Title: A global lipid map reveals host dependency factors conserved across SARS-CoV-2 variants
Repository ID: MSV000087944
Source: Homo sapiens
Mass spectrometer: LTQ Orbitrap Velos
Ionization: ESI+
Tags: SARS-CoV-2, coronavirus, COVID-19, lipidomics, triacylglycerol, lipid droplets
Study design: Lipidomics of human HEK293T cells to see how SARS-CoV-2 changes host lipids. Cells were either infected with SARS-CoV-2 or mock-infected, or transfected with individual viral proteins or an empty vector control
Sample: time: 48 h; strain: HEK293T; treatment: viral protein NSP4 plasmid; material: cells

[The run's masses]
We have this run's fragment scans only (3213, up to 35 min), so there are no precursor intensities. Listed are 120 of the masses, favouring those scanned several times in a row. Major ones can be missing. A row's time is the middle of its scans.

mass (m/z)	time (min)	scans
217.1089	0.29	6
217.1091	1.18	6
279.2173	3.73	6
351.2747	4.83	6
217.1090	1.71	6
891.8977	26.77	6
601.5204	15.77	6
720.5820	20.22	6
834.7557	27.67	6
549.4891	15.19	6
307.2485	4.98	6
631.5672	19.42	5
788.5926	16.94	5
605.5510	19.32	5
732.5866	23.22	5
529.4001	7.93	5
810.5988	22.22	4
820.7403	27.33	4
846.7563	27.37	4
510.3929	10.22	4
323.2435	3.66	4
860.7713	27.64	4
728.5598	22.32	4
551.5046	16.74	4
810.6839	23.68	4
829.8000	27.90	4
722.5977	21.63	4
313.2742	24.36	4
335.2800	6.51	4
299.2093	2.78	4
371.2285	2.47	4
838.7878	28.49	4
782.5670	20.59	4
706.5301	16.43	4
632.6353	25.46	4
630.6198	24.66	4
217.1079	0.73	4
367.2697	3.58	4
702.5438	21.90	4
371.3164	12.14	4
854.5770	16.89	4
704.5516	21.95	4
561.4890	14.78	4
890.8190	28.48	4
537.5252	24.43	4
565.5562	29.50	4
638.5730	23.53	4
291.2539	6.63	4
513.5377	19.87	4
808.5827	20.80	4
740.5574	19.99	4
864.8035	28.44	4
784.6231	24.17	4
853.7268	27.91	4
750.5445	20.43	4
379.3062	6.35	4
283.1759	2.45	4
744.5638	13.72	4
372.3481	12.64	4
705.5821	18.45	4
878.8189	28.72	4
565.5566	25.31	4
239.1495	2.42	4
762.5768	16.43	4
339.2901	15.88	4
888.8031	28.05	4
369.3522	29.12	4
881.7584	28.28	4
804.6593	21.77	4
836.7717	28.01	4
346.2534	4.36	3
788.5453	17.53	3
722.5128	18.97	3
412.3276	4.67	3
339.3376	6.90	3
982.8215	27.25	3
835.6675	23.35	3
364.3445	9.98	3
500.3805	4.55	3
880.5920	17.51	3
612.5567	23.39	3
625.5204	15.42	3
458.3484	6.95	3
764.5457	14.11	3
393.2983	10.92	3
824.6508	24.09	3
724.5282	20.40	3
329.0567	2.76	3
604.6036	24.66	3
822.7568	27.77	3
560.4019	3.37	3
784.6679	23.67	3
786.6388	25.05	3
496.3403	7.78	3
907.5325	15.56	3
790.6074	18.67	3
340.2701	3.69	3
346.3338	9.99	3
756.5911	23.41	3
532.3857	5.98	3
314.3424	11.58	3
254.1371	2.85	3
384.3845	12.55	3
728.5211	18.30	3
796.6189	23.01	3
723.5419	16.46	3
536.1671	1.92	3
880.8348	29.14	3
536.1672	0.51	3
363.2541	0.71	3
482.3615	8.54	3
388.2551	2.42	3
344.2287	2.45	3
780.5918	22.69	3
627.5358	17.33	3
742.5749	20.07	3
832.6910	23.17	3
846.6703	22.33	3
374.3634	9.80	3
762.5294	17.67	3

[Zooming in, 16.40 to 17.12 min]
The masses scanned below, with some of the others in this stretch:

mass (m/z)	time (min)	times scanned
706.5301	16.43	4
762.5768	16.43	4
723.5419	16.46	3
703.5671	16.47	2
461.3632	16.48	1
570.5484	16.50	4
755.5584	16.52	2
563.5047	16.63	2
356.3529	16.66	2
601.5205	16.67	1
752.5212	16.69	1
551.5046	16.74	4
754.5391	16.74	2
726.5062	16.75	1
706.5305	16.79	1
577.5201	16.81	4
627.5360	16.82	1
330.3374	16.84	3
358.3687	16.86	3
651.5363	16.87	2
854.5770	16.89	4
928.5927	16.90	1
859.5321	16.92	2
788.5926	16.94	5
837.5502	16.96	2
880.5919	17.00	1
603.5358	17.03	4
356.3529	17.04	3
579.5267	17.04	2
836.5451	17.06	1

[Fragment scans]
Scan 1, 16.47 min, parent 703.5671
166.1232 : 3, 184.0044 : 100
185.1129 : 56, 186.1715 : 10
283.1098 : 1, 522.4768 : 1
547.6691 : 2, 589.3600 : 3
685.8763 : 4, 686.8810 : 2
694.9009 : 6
Best ion formula, uncertain: C47H75O4+. This scan alone may not settle the call. Some main peaks are unassigned, so the spectrum may be mixed.

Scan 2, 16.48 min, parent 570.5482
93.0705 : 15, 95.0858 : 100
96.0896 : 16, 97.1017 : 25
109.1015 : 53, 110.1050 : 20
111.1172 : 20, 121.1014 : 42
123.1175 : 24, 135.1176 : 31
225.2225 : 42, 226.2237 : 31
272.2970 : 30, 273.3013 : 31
Best ion formula, uncertain: C35H72NO4+. This scan alone may not settle the call. (p = 0.66).
Fragment ions: 93.0705 C7H9+ | 95.0858 C7H11+ | 97.1017 C7H13+ | 109.1015 C8H13+ | 111.1172 C8H15+ | 121.1014 C9H13+ | 123.1175 C9H15+ | 135.1176 C10H15+ | 225.2225 C15H29O+

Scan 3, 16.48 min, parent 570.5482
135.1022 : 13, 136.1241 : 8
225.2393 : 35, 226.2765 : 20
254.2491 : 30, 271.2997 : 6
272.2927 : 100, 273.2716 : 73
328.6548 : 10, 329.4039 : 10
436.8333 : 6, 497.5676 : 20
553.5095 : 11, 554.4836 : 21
Best ion formula, uncertain: C35H72NO4+. This scan alone may not settle the call.

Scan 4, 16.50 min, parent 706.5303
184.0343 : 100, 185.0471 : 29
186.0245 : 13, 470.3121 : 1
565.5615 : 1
Tentative formulas, best first: C38H76NO8S+, score 0.17.

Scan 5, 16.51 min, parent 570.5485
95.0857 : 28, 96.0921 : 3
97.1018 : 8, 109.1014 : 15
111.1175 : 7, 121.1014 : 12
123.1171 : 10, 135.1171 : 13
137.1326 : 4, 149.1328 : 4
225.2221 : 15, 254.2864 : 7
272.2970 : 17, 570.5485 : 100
Best ion formula, uncertain: C35H72NO4+. This scan alone may not settle the call. (p = 0.69).
Fragment ions: 95.0857 C7H11+ | 97.1018 C7H13+ | 109.1014 C8H13+ | 111.1175 C8H15+ | 121.1014 C9H13+ | 123.1171 C9H15+ | 135.1171 C10H15+ | 137.1326 C10H17+ | 149.1328 C11H17+ | 225.2221 C15H29O+ | 570.5485 precursor

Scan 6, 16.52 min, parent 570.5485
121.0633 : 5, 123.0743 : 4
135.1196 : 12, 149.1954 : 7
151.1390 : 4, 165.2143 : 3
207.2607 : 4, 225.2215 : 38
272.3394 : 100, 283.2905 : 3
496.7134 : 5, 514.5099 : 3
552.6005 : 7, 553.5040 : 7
Best ion formula, uncertain: C35H72NO4+. This scan alone may not settle the call. Some main peaks are unassigned, so the spectrum may be mixed.

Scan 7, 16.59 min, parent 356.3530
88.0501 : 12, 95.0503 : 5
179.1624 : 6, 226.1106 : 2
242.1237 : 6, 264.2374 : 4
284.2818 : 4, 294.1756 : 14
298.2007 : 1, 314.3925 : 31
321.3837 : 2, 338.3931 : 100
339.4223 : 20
The ion is C22H46NO2+. Some main peaks are unassigned, so the spectrum may be mixed.

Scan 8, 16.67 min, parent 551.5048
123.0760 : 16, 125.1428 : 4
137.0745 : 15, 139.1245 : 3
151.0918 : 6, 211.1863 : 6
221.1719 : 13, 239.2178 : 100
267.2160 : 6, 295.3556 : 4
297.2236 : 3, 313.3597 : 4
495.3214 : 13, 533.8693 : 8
The ion is C35H67O4+. This scan alone may not settle the call. Some main peaks are unassigned, so the spectrum may be mixed.

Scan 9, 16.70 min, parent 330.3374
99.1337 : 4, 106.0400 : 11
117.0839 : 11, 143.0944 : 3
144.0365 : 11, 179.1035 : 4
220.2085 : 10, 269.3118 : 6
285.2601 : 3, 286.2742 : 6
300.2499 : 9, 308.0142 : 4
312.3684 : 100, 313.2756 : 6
Best ion formula, uncertain: C20H44NO2+. Some main peaks are unassigned, so the spectrum may be mixed.

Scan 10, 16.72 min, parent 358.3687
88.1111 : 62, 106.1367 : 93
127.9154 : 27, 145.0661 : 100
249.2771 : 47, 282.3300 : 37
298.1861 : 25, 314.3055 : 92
The ion is C22H48NO2+.

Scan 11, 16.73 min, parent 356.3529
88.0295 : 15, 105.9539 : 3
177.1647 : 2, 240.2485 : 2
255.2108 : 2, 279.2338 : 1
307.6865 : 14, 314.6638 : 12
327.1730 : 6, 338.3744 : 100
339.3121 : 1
Best ion formula, uncertain: C22H46NO2+. Some main peaks are unassigned, so the spectrum may be mixed.

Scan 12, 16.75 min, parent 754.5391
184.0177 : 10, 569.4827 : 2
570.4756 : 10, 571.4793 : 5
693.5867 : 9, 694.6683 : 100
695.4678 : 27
Best ion formula, uncertain: C42H77NO8P+. Some main peaks are unassigned, so the spectrum may be mixed.

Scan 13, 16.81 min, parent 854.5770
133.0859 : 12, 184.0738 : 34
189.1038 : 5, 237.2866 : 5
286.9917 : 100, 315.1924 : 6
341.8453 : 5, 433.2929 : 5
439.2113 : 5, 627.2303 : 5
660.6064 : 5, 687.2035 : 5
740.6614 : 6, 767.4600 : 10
Best ion formula, uncertain: C43H85NO13P+. This scan alone may not settle the call.

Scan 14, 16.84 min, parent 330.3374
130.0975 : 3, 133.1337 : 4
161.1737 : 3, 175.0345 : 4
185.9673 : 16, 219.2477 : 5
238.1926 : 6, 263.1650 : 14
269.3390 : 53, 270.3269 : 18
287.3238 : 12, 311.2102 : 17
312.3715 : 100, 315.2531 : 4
Best ion formula, uncertain: C20H44NO2+. Some main peaks are unassigned, so the spectrum may be mixed.

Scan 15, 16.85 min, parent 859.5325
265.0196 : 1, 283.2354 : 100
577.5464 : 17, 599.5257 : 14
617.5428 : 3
Best ion formula, uncertain: C43H81NaO13P+. This scan alone may not settle the call. Some main peaks are unassigned, so the spectrum may be mixed.

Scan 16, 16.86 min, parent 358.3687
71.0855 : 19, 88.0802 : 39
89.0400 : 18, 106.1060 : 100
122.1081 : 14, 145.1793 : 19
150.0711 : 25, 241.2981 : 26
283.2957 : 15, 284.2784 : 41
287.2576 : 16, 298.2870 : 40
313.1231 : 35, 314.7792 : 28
Best ion formula, uncertain: C22H48NO2+.

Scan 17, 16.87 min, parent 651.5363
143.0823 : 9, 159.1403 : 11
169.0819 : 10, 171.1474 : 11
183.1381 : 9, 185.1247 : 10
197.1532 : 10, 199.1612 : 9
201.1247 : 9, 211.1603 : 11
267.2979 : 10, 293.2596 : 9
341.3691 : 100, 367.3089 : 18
The ion is C43H71O4+. This scan alone may not settle the call. Some main peaks are unassigned, so the spectrum may be mixed.

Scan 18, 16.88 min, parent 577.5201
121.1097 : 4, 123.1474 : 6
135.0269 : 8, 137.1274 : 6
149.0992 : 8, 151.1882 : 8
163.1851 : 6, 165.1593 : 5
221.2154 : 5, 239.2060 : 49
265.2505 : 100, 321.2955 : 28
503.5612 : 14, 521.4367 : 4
Best ion formula, uncertain: C37H69O4+. This scan alone may not settle the call.

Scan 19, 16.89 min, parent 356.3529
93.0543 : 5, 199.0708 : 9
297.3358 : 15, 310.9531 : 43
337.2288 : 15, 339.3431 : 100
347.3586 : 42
Best ion formula, uncertain: C22H46NO2+. Some main peaks are unassigned, so the spectrum may be mixed.

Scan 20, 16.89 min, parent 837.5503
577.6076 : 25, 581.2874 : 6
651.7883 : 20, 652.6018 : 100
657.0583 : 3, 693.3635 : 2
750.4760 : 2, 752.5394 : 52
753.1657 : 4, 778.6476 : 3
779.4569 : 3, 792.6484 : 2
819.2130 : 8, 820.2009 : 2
A weak lead: PI 34:1, C43H81O13P, [M+H]+. Another ion of the same compound would help confirm this. (p = 0.61)

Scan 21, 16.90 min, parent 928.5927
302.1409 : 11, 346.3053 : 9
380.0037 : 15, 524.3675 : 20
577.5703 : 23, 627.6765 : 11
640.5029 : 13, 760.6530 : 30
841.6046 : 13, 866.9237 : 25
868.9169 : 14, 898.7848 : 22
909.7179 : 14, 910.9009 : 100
Best ion formula, uncertain: C49H87NO13P+.

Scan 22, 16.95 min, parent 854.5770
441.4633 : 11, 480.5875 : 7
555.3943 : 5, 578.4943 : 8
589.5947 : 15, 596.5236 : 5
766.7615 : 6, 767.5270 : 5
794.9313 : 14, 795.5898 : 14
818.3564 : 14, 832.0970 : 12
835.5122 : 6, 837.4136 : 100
Best ion formula, uncertain: C43H85NO13P+.

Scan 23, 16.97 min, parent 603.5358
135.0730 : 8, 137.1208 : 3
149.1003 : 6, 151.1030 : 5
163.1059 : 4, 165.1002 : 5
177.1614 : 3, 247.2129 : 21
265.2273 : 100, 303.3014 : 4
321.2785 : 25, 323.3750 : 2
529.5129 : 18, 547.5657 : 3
The ion is C39H71O4+. This scan alone may not settle the call. Some main peaks are unassigned, so the spectrum may be mixed.

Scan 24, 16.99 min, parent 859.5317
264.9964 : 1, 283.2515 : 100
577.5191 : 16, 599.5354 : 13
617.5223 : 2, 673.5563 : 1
Elutes with scan 20, and together they fit one molecule, C43H81O13P, as [M+H]+ there and [M+Na]+ here. The ion is then C43H81NaO13P+.

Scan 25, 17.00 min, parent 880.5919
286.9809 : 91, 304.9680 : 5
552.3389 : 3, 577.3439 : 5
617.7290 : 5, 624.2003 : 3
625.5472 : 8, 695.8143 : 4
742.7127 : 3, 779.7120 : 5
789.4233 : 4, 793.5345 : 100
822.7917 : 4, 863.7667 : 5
Best ion formula, uncertain: C45H87NO13P+. This scan alone may not settle the call.

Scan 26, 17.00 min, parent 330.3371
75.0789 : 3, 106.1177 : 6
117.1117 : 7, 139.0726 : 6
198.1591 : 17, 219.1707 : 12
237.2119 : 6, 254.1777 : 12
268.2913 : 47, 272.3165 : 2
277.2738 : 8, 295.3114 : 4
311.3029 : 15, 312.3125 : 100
Best ion formula, uncertain: C20H44NO2+. Some main peaks are unassigned, so the spectrum may be mixed.

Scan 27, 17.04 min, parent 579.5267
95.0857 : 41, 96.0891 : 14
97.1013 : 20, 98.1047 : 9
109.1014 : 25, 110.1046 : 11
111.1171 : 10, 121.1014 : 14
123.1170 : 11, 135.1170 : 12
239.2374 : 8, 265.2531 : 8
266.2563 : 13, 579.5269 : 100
Low-mass fragments fit 135.1170 C10H15+, 123.1170 C9H15+, 121.1014 C9H13+, 111.1171 C8H15+, 109.1014 C8H13+, 97.1013 C7H13+, 95.0857 C7H11+.

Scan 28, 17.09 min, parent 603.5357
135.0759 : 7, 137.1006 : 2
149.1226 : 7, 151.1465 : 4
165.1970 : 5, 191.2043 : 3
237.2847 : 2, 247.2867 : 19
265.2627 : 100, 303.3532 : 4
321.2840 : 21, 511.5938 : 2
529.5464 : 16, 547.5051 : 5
Best ion formula, uncertain: C39H71O4+. Some main peaks are unassigned, so the spectrum may be mixed.

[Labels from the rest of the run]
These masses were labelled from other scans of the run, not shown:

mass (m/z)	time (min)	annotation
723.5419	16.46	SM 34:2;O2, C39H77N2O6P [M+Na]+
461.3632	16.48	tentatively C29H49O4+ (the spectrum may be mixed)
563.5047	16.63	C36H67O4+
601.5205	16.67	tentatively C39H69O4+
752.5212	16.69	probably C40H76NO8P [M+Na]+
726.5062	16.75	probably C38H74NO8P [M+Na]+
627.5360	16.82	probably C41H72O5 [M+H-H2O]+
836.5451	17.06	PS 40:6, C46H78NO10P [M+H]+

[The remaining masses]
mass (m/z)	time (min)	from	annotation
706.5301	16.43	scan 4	unassigned
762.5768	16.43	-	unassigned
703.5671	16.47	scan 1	tentatively C47H75O4+ (the spectrum may be mixed)
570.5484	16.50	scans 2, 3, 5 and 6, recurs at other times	tentatively C35H72NO4+ (perhaps background, or a peak's tail)
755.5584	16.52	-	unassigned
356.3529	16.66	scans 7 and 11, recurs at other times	probably C22H46NO2+ (the spectrum may be mixed) (perhaps background, or a peak's tail)
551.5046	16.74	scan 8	probably C35H67O4+ (the spectrum may be mixed)
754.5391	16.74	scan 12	tentatively C42H77NO8P+ (the spectrum may be mixed)
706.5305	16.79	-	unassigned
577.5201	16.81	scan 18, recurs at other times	tentatively C37H69O4+ (perhaps background, or a peak's tail)
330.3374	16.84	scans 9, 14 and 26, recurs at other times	tentatively C20H44NO2+ (the spectrum may be mixed) (perhaps background, or a peak's tail)
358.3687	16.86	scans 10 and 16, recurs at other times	probably C22H48NO2+ (perhaps background, or a peak's tail)
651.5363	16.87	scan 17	probably C43H71O4+ (the spectrum may be mixed)
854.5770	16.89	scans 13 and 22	tentatively C43H85NO13P+
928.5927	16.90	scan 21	tentatively C49H87NO13P+
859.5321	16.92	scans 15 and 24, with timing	probably [M+Na]+ of the molecule that gives 837.5502 (tentatively PI 34:1)
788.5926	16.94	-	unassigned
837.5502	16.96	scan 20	tentatively PI 34:1, C43H81O13P [M+H]+
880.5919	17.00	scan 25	tentatively C45H87NO13P+
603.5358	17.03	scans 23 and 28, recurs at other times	probably C39H71O4+ (the spectrum may be mixed) (perhaps background, or a peak's tail)
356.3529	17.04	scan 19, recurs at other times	tentatively C22H46NO2+ (the spectrum may be mixed) (perhaps background, or a peak's tail)
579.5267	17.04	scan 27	unassigned

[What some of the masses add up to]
- At 16.96 min, 2 masses probably come from one molecule, tentatively PI 34:1 (C43H81O13P): 837.5502 [M+H]+ and 859.5321 [M+Na]+.